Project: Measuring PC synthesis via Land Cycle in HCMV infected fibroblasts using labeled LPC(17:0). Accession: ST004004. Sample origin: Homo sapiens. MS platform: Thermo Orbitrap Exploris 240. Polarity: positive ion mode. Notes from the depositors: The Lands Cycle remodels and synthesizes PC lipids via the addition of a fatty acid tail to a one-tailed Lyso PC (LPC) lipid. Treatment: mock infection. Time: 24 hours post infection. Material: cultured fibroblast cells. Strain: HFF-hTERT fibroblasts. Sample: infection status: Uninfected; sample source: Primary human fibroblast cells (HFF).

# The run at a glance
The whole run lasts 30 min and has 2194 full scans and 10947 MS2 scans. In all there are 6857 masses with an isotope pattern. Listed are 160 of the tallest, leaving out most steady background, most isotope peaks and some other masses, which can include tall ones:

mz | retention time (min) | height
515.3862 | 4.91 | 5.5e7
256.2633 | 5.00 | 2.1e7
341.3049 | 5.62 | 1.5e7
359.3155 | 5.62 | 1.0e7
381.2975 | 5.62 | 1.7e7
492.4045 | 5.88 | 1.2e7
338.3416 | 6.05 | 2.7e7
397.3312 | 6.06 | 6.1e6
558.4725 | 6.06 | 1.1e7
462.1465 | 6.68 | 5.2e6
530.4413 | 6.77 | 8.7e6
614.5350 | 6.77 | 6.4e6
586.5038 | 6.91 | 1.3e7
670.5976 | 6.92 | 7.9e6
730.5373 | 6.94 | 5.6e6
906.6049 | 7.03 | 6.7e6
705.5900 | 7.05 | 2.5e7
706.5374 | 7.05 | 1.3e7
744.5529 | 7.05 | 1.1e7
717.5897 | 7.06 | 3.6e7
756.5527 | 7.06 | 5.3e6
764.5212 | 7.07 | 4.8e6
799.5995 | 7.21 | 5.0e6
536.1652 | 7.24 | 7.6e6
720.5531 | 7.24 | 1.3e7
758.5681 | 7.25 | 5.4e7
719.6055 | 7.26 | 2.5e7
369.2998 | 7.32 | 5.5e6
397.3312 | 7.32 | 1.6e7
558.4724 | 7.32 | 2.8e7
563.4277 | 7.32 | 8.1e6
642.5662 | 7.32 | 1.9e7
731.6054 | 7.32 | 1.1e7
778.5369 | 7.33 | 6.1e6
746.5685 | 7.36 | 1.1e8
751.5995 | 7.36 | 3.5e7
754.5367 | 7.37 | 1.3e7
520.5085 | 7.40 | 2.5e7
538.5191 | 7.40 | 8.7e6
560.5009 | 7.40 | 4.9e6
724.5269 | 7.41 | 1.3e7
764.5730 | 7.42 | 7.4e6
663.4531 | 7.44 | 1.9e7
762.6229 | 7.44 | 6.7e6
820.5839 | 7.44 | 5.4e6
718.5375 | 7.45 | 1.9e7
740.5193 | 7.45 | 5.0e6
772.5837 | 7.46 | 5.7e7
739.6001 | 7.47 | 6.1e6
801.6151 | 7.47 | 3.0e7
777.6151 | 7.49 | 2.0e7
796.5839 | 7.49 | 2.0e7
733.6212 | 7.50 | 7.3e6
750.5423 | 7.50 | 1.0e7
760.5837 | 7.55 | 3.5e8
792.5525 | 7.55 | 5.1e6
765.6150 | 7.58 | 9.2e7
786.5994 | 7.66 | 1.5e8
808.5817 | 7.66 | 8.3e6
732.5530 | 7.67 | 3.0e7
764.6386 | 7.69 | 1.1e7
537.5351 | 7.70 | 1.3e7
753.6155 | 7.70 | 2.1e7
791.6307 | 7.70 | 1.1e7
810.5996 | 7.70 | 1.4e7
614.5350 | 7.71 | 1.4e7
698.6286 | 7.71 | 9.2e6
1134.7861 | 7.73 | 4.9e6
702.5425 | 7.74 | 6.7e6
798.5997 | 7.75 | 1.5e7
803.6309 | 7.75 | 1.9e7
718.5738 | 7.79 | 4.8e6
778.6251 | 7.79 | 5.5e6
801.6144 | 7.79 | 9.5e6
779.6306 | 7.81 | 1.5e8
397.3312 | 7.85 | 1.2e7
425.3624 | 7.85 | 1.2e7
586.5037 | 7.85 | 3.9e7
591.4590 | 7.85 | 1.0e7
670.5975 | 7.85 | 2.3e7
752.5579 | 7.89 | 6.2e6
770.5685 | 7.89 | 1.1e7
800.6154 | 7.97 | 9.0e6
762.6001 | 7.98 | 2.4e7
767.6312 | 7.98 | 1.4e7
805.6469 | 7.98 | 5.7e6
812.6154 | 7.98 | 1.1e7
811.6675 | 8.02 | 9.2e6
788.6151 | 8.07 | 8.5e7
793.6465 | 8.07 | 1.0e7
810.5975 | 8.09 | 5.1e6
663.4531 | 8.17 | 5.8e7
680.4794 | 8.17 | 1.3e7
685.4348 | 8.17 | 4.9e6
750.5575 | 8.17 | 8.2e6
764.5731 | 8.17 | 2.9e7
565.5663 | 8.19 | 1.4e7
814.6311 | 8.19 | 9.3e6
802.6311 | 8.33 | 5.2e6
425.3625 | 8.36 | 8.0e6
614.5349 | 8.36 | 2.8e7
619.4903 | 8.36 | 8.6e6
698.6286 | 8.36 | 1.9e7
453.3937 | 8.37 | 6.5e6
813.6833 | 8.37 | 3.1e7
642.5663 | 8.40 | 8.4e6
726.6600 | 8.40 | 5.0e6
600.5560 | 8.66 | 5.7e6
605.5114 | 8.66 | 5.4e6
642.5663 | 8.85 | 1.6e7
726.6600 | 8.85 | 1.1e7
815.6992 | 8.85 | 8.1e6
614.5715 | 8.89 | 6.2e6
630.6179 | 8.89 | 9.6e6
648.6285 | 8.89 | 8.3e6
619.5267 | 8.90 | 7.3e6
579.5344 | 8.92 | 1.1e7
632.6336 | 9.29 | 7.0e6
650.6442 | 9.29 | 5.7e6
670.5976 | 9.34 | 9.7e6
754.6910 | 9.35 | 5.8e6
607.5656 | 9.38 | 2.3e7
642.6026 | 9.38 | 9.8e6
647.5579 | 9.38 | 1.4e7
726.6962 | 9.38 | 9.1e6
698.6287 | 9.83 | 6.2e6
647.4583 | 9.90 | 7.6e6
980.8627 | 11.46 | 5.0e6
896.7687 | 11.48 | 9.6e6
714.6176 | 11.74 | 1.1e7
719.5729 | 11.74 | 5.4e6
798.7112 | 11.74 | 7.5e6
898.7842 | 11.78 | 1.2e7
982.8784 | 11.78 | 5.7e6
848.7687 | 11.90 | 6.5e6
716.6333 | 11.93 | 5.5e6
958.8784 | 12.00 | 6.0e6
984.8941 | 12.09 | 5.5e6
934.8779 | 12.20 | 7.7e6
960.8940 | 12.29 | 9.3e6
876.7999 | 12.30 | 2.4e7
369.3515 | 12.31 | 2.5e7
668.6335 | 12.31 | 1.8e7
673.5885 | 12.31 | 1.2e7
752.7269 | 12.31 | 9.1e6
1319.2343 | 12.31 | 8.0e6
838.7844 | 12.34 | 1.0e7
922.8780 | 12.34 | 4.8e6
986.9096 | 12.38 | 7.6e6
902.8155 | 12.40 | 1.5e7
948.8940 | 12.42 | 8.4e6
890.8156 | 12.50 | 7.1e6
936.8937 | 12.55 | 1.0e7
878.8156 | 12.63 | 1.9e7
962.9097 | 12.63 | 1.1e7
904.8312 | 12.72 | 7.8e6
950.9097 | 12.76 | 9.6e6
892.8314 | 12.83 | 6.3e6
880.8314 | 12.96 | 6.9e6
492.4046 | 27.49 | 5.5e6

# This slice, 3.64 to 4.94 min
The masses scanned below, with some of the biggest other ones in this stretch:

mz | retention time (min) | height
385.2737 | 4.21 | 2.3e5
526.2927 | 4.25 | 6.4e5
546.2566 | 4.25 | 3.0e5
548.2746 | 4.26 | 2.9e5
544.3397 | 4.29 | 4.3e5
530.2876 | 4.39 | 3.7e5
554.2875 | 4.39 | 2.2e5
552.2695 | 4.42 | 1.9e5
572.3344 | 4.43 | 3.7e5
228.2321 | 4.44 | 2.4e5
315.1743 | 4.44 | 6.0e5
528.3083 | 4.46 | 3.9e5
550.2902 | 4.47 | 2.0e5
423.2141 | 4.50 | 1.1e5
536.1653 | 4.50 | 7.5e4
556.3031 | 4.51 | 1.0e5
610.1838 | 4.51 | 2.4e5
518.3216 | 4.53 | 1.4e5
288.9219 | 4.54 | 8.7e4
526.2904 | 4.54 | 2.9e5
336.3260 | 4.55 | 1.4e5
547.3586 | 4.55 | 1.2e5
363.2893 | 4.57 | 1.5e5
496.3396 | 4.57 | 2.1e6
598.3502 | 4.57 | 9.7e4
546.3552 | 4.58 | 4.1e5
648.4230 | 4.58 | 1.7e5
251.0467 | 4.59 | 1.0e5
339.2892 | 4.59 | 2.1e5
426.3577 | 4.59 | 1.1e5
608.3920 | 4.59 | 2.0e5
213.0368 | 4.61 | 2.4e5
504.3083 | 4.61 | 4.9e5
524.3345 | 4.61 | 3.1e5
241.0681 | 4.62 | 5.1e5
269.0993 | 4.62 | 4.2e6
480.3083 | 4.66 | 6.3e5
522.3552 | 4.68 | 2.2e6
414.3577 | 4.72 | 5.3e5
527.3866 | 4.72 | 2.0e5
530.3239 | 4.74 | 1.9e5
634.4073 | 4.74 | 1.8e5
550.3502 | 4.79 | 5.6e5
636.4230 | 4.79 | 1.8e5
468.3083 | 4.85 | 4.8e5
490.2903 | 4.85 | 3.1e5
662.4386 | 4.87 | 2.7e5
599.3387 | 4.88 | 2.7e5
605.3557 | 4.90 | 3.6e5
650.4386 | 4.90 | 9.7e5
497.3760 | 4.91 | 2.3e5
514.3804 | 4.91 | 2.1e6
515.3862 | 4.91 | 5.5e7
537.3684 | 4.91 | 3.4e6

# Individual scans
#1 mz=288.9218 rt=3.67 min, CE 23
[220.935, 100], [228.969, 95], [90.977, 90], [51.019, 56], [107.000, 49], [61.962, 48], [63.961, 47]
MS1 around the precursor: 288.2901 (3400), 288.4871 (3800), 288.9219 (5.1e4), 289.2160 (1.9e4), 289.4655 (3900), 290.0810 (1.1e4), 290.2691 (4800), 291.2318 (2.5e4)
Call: Reads as inorganic or metal-containing ion.

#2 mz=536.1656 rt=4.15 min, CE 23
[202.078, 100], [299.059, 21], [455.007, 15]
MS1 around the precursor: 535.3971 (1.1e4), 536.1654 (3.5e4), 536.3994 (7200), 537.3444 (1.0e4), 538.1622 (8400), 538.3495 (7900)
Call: Reads as siloxane background ion. This scan alone may not settle the call.

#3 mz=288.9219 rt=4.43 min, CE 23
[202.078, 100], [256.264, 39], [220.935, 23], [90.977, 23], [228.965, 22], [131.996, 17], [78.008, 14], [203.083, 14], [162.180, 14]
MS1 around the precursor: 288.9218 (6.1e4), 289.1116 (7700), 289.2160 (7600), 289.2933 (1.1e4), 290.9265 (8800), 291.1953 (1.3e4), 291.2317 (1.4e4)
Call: Reads as inorganic or metal-containing ion.

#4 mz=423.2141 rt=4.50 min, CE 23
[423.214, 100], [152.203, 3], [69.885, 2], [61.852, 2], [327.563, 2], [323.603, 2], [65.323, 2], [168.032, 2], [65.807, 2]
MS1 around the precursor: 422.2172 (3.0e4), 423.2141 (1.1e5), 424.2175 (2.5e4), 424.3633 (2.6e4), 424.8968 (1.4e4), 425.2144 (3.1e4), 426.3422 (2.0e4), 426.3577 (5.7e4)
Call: Ion formula probably C24H32NaO5+. This ion alone may not settle the call.

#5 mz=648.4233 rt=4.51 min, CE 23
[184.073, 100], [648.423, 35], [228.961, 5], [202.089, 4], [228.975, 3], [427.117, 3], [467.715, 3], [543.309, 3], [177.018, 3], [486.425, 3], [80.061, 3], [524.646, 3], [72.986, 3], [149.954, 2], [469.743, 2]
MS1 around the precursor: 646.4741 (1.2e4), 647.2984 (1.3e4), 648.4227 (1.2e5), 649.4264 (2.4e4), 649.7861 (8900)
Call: C33H63NO9P+; most likely C33H64NO10P as [M+H-H2O]+. No structure assigned. This scan alone may not settle the call.
Peaks: 648.423: C33H63NO9P+ (precursor) | 184.073: C5H15NO4P+

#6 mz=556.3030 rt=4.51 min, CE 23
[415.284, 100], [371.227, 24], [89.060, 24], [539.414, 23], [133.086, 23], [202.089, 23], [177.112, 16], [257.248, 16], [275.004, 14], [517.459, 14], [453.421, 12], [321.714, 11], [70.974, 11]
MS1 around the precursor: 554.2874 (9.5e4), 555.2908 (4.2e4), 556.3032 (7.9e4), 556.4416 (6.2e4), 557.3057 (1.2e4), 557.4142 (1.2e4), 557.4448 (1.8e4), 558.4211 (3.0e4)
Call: Ion formula probably C28H47NO8P+.
Peaks: 415.284: C26H39O4+ (loss of C2H8NO4P) | 257.248: C16H33O2+

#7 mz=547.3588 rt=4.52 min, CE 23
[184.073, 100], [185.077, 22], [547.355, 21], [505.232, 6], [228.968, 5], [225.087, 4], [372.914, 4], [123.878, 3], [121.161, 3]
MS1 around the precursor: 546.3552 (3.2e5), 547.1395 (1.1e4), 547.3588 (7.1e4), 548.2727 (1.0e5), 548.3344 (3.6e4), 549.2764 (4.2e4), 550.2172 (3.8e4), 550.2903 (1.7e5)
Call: A weak lead: LPC 20:3, C28H52NO7P, [M+H]+. The selected precursor is its M+1 isotope peak.

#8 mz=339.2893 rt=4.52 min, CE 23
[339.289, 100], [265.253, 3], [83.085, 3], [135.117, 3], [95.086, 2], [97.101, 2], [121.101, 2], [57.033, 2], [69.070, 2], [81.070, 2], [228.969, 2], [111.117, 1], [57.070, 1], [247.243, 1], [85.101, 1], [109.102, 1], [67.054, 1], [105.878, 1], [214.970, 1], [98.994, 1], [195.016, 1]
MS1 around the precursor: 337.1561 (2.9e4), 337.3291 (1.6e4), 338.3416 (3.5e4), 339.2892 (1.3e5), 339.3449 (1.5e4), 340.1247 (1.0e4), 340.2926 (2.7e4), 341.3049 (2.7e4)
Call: The ion is C21H39O3+. Likely class: Glycerolipids.
Peaks: 339.289: C21H39O3+ (precursor) | 265.253: C18H33O+ (loss of C3H6O2) | 135.117: C10H15+ | 121.101: C9H13+ | 111.117: C8H15+ | 109.102: C8H13+ | 97.101: C7H13+ | 95.086: C7H11+ | 85.101: C6H13+ | 83.085: C6H11+ | 81.070: C6H9+ | 69.070: C5H9+ | 67.054: C5H7+ | 57.070: C4H9+ | 57.033: C3H5O+

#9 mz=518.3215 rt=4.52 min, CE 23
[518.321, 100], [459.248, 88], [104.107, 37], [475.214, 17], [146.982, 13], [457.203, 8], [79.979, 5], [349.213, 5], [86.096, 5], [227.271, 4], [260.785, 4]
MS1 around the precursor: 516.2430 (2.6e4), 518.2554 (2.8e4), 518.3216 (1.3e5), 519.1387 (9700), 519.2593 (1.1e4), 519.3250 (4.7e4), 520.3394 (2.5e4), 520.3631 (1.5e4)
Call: Likely the lipid LPC 16:0 (C24H50NO7P, [M+Na]+).
Peaks: 518.321: C24H50NNaO7P+ (precursor) | 459.248: C21H41NaO7P+ (loss of C3H9N) | 349.213: C17H34O5P+ (loss of C7H16NNaO2) | 146.982: C2H5NaO4P+ | 104.107: C5H14NO+ | 86.096: C5H12N+

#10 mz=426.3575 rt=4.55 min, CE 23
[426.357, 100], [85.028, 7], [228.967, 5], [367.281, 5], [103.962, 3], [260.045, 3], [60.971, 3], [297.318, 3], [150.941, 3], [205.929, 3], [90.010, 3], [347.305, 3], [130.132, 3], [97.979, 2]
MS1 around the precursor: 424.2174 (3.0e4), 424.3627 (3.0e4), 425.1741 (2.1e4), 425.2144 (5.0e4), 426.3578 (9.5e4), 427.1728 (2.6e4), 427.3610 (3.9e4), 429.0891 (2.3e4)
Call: Ion formula probably C25H48NO4+. This scan alone may not settle the call.

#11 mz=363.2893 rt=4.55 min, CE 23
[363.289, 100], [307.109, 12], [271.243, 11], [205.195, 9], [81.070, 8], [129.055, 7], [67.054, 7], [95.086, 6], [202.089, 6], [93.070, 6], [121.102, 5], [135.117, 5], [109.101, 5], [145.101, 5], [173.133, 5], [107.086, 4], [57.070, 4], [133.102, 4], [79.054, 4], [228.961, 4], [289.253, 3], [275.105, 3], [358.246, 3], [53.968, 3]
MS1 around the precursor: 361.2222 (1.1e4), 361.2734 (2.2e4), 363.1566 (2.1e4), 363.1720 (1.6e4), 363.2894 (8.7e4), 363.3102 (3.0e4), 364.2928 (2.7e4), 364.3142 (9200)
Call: Ion formula probably C23H39O3+.
Peaks: 363.289: C23H39O3+ (precursor) | 289.253: C20H33O+ (loss of C3H6O2) | 271.243: C20H31+ (loss of C3H8O3) | 205.195: C15H25+ (loss of C8H14O3) | 173.133: C13H17+ (loss of C10H22O3) | 145.101: C11H13+ | 135.117: C10H15+ | 133.102: C10H13+ | 129.055: C6H9O3+ | 121.102: C9H13+ | 109.101: C8H13+ | 107.086: C8H11+ | 95.086: C7H11+ | 93.070: C7H9+ | 81.070: C6H9+ | 79.054: C6H7+ | 67.054: C5H7+ | 57.070: C4H9+

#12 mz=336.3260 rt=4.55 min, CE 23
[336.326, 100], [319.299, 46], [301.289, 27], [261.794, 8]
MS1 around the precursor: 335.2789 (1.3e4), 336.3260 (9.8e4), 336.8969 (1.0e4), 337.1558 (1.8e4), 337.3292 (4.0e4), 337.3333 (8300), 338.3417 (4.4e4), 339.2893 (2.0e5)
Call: The ion is C22H42NO+.
Peaks: 336.326: C22H42NO+ (precursor) | 319.299: C22H39O+ (loss of NH3) | 301.289: C22H37+ (loss of H2O + NH3)

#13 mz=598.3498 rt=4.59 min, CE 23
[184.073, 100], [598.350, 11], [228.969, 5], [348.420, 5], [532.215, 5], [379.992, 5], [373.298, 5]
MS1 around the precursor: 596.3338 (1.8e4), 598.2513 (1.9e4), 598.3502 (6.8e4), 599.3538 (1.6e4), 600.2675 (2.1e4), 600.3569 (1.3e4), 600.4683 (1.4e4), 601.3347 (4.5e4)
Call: Ion formula probably C31H53NO8P+.
Peaks: 598.350: C31H53NO8P+ (precursor) | 184.073: C5H15NO4P+

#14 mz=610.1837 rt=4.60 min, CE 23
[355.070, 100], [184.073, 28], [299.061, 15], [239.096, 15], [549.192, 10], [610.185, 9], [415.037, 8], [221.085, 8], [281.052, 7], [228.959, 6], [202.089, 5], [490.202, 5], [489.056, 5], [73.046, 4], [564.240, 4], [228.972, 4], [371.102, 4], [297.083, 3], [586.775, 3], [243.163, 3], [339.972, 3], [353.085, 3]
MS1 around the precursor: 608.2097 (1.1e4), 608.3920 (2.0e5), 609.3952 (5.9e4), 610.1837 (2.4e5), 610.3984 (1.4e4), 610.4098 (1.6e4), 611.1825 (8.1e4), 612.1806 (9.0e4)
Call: Reads as siloxane background ion.

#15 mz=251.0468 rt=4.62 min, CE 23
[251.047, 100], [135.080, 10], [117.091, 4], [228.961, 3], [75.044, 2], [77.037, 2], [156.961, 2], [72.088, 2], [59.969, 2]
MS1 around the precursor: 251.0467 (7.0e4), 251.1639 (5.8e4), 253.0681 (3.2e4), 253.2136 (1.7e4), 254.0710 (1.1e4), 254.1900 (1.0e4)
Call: Not annotated.

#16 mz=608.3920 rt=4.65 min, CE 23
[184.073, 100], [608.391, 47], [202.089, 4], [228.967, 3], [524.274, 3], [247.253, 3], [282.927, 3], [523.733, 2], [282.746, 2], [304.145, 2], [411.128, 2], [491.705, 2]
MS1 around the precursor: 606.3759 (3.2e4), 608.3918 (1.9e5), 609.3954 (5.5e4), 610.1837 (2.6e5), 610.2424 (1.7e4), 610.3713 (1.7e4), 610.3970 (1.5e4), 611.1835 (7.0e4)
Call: Ion formula probably C30H59NO9P+. This scan alone may not settle the call.
Peaks: 608.391: C30H59NO9P+ (precursor) | 184.073: C5H15NO4P+

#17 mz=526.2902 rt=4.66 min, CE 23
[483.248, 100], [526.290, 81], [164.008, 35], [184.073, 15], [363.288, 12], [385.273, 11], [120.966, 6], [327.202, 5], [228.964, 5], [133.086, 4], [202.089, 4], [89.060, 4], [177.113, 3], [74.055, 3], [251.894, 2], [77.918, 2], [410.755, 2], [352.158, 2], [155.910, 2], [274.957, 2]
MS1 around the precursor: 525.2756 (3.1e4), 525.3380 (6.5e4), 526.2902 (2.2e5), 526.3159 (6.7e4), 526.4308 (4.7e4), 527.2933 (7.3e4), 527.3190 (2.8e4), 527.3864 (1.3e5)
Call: Ion formula probably C25H46NNaO7P+. Likely class: Glycerophospholipids.
Peaks: 526.290: C25H46NNaO7P+ (precursor) | 483.248: C23H41NaO7P+ (loss of C2H5N) | 363.288: C23H39O3+ (loss of C2H7NNaO4P) | 164.008: C2H8NNaO4P+

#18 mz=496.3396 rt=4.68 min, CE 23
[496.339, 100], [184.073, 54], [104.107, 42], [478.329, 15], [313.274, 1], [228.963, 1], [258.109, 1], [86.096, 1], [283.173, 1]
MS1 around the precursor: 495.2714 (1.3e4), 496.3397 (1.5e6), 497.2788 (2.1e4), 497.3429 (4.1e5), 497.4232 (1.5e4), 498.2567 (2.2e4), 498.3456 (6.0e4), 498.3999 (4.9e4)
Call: Appears at about the same time as scan 9, and together they fit one molecule, C24H50NO7P, as [M+Na]+ there and [M+H]+ here. Fragments are those of a lysophosphatidylcholine. Mass fits LPC 16:0, C24H50NO7P, as [M+H]+.
Peaks: 496.339: C24H51NO7P+ (precursor) | 478.329: C24H49NO6P+ (loss of H2O) | 184.073: C5H15NO4P+ | 104.107: C5H14NO+

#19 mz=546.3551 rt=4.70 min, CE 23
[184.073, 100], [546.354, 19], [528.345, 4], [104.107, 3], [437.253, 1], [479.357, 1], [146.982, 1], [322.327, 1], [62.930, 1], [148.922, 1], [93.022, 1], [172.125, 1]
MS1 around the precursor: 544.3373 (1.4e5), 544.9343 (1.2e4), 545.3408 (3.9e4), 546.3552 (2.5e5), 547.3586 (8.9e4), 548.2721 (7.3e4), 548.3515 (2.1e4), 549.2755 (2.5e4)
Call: lysophosphatidylcholine; LPC 20:3; C28H52NO7P; [M+H]+.
Peaks: 546.354: C28H53NO7P+ (precursor) | 184.073: C5H15NO4P+

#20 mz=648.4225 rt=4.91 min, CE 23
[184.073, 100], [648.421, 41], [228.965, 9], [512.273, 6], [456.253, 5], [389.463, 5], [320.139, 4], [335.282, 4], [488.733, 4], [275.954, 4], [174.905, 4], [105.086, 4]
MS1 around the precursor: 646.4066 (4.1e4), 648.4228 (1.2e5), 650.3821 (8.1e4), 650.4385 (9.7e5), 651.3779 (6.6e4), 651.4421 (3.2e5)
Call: Ion formula probably C33H63NO9P+. This scan alone may not settle the call.
Peaks: 648.421: C33H63NO9P+ (precursor) | 184.073: C5H15NO4P+

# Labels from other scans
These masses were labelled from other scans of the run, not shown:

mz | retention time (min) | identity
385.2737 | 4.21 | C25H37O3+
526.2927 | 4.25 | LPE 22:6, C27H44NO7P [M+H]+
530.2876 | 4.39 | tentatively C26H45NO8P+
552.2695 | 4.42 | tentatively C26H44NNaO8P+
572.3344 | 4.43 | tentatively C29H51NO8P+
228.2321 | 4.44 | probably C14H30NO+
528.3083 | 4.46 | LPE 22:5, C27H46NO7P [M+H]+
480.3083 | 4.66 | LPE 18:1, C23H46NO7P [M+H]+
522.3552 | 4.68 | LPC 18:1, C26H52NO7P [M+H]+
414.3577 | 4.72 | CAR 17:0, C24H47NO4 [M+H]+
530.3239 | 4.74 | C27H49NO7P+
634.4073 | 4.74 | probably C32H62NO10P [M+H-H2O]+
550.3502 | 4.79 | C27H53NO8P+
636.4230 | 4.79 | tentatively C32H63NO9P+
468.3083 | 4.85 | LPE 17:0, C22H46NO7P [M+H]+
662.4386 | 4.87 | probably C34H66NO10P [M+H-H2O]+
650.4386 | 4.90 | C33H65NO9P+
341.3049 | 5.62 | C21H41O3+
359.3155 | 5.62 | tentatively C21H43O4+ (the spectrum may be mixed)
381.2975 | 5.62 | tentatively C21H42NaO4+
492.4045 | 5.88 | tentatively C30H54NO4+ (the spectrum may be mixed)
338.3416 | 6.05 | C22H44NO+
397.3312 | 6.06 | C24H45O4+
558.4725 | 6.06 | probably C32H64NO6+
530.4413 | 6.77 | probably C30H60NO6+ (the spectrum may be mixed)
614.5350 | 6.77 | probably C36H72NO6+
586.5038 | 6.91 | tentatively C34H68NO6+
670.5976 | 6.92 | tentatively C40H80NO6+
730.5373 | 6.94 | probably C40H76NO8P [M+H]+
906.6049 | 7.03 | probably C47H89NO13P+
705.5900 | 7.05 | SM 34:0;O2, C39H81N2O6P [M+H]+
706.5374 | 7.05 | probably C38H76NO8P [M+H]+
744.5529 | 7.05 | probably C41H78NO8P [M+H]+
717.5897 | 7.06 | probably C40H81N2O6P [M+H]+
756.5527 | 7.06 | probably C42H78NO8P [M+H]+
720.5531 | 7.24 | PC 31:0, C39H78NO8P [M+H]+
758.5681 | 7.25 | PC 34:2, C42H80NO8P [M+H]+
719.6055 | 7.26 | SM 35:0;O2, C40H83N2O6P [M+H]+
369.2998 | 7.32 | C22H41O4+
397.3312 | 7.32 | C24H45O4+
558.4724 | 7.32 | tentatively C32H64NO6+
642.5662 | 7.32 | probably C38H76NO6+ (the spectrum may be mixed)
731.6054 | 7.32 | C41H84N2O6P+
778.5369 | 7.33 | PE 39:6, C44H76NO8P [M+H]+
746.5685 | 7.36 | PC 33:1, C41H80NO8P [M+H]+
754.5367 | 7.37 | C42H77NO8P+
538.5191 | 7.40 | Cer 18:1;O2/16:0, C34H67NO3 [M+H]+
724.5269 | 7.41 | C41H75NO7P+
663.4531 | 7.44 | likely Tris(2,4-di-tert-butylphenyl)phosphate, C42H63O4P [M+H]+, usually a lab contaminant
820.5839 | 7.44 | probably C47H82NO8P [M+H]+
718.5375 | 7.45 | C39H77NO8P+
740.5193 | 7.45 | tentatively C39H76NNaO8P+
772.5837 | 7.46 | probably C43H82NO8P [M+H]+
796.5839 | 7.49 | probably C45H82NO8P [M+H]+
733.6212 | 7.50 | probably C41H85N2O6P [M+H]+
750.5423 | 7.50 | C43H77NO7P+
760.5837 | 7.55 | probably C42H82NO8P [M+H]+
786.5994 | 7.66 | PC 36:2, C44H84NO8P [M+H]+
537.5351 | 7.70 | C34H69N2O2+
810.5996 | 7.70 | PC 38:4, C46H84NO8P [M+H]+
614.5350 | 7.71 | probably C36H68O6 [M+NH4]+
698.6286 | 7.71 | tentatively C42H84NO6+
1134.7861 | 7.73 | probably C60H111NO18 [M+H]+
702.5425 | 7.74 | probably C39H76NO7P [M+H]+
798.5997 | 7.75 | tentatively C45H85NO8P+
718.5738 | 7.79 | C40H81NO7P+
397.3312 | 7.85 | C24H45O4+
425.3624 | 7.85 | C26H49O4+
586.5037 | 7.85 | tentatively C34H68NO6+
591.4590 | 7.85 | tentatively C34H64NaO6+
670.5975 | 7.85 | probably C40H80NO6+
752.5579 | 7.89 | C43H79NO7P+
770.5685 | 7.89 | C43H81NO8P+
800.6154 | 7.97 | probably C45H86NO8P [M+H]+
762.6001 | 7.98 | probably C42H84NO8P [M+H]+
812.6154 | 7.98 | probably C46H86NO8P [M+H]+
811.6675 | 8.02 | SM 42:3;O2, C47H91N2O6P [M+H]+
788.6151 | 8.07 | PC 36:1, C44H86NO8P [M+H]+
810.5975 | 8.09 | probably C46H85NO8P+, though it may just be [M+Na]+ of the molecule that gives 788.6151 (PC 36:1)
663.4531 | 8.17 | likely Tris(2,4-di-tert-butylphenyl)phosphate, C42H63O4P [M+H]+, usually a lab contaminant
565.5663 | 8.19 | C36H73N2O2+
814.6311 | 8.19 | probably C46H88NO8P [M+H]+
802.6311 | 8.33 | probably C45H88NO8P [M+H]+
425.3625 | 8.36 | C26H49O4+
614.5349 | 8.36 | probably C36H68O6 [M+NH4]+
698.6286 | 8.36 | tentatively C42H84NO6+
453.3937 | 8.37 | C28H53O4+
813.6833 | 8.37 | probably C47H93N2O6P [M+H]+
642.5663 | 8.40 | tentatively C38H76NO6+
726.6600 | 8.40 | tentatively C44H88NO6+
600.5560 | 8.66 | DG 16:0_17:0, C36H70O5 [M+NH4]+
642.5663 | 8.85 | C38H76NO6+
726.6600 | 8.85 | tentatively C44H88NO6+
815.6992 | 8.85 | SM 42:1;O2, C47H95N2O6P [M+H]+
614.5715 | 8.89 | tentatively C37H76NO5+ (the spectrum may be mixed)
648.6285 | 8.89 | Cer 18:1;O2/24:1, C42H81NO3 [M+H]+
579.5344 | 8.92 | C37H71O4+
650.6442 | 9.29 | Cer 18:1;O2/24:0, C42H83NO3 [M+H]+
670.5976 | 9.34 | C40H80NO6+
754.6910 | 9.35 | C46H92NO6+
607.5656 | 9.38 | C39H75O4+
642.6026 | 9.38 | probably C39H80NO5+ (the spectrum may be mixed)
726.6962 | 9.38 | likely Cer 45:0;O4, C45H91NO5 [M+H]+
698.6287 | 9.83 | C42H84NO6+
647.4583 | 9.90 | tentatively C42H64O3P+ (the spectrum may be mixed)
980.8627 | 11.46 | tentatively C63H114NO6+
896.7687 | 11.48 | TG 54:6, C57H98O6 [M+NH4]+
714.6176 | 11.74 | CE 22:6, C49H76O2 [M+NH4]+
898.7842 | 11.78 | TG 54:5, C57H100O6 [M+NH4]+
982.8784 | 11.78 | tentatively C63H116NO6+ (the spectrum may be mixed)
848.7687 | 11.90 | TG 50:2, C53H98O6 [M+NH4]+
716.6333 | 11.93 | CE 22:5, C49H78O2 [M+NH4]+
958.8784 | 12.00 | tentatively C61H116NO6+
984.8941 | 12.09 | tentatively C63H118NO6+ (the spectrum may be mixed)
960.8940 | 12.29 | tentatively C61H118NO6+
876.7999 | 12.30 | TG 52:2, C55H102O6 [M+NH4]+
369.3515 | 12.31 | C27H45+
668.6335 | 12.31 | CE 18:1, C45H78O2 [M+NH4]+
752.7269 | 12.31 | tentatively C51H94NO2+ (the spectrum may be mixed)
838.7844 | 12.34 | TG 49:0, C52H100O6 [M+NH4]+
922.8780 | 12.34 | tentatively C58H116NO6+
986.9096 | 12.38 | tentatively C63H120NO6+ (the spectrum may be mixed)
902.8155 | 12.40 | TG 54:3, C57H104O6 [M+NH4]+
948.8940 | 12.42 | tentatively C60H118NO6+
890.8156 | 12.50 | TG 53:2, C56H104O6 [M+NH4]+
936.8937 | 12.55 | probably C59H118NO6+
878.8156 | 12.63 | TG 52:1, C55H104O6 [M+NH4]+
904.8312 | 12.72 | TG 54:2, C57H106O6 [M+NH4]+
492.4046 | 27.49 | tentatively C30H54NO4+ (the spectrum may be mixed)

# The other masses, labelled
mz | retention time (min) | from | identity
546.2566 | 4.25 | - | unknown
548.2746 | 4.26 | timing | probably [M+Na]+ of the molecule that gives 526.2927 (LPE 22:6)
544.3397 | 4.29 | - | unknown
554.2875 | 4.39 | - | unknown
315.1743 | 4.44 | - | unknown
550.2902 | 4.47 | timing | probably [M+Na]+ of the molecule that gives 528.3083 (LPE 22:5)
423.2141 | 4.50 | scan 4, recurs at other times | tentatively C24H32NaO5+ (perhaps background, or a peak's tail)
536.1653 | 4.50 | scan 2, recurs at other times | probably a siloxane background ion (perhaps background, or a peak's tail)
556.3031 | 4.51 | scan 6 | tentatively C28H47NO8P+
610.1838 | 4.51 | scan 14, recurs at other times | probably a siloxane background ion (perhaps background, or a peak's tail)
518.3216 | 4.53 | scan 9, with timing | probably [M+Na]+ of the molecule that gives 496.3396 (LPC 16:0)
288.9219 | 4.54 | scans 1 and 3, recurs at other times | probably an inorganic or metal-containing ion (perhaps background, or a peak's tail)
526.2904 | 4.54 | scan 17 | tentatively C25H46NNaO7P+
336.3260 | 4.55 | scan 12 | C22H42NO+
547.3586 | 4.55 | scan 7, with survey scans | probably an isotope peak of 546.3552
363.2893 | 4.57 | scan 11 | tentatively C23H39O3+
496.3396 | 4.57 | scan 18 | LPC 16:0, C24H50NO7P [M+H]+
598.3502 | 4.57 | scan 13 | tentatively C31H53NO8P+
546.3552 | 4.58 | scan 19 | LPC 20:3, C28H52NO7P [M+H]+
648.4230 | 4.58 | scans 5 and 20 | probably C33H64NO10P [M+H-H2O]+
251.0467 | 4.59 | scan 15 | unknown
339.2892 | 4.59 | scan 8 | C21H39O3+
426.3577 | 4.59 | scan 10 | tentatively C25H48NO4+
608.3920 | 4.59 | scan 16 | tentatively C30H59NO9P+
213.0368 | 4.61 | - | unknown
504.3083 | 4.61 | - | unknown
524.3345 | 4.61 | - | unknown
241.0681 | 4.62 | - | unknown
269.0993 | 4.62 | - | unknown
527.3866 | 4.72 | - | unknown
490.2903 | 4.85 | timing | probably [M+Na]+ of the molecule that gives 468.3083 (LPE 17:0)
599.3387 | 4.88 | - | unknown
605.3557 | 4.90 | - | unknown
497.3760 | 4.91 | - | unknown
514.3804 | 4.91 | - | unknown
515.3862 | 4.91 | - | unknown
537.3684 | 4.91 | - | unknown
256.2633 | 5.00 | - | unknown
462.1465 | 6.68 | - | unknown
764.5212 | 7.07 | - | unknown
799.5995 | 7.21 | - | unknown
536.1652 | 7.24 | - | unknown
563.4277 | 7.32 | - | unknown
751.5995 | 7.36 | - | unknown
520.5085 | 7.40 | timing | probably [M+H-H2O]+ of the molecule that gives 538.5191 (Cer 18:1;O2/16:0)
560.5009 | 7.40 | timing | probably [M+Na]+ of the molecule that gives 538.5191 (Cer 18:1;O2/16:0)
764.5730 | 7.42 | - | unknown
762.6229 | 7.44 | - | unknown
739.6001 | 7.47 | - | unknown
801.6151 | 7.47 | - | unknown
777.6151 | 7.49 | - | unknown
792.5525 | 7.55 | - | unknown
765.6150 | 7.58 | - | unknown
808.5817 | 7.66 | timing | probably [M+Na]+ of the molecule that gives 786.5994 (PC 36:2)
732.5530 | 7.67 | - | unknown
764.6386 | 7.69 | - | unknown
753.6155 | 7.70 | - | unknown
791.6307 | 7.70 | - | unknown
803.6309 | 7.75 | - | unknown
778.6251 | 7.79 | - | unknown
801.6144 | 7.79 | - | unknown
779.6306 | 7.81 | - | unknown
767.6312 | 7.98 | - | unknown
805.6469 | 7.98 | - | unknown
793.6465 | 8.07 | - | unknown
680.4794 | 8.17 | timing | probably [M+NH4]+ of the molecule that gives 663.4531 (likely Tris(2,4-di-tert-butylphenyl)phosphate), usually a lab contaminant
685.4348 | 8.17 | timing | probably [M+Na]+ of the molecule that gives 663.4531 (likely Tris(2,4-di-tert-butylphenyl)phosphate), usually a lab contaminant
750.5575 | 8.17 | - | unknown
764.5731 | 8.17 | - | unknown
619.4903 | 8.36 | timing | probably [M+Na]+ of the molecule that gives 614.5349 (C36H68O6)
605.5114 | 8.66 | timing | probably [M+Na]+ of the molecule that gives 600.5560 (DG 16:0_17:0)
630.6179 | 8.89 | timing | probably [M+H-H2O]+ of the molecule that gives 648.6285 (Cer 18:1;O2/24:1)
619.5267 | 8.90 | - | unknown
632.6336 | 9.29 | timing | probably [M+H-H2O]+ of the molecule that gives 650.6442 (Cer 18:1;O2/24:0)
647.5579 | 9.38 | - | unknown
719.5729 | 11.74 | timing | probably [M+Na]+ of the molecule that gives 714.6176 (CE 22:6)
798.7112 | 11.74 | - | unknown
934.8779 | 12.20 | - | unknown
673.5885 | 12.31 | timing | probably [M+Na]+ of the molecule that gives 668.6335 (CE 18:1)
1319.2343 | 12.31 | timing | probably [2M+NH4]+ of the molecule that gives 668.6335 (CE 18:1)
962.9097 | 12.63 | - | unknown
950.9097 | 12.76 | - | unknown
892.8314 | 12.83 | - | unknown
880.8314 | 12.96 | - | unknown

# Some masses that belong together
- At 4.25 min, 2 masses probably come from one molecule, LPE 22:6 (C27H44NO7P): 526.2927 [M+H]+ and 548.2746 [M+Na]+.
- At 4.46 min, 2 masses probably come from one molecule, LPE 22:5 (C27H46NO7P): 528.3083 [M+H]+ and 550.2902 [M+Na]+.
- At 4.57 min, 2 masses probably come from one molecule, LPC 16:0 (C24H50NO7P): 496.3396 [M+H]+ and 518.3216 [M+Na]+.
- At 4.85 min, 2 masses probably come from one molecule, LPE 17:0 (C22H46NO7P): 468.3083 [M+H]+ and 490.2903 [M+Na]+.
- At 7.40 min, 3 masses probably come from one molecule, Cer 18:1;O2/16:0 (C34H67NO3): 538.5191 [M+H]+, 560.5009 [M+Na]+ and 520.5085 [M+H-H2O]+.
- At 7.66 min, 2 masses probably come from one molecule, PC 36:2 (C44H84NO8P): 786.5994 [M+H]+ and 808.5817 [M+Na]+.
- At 8.17 min, 3 masses probably come from one molecule, likely Tris(2,4-di-tert-butylphenyl)phosphate (C42H63O4P), usually a lab contaminant: 663.4531 [M+H]+, 685.4348 [M+Na]+ and 680.4794 [M+NH4]+.
- At 8.36 min, 2 masses probably come from one molecule, C36H68O6: 614.5349 [M+NH4]+ and 619.4903 [M+Na]+.
- At 8.66 min, 2 masses probably come from one molecule, DG 16:0_17:0 (C36H70O5): 600.5560 [M+NH4]+ and 605.5114 [M+Na]+.
- At 8.89 min, 2 masses probably come from one molecule, Cer 18:1;O2/24:1 (C42H81NO3): 648.6285 [M+H]+ and 630.6179 [M+H-H2O]+.
- At 9.29 min, 2 masses probably come from one molecule, Cer 18:1;O2/24:0 (C42H83NO3): 650.6442 [M+H]+ and 632.6336 [M+H-H2O]+.
- At 11.74 min, 2 masses probably come from one molecule, CE 22:6 (C49H76O2): 714.6176 [M+NH4]+ and 719.5729 [M+Na]+.
- At 12.31 min, 3 masses probably come from one molecule, CE 18:1 (C45H78O2): 668.6335 [M+NH4]+, 673.5885 [M+Na]+ and 1319.2343 [2M+NH4]+.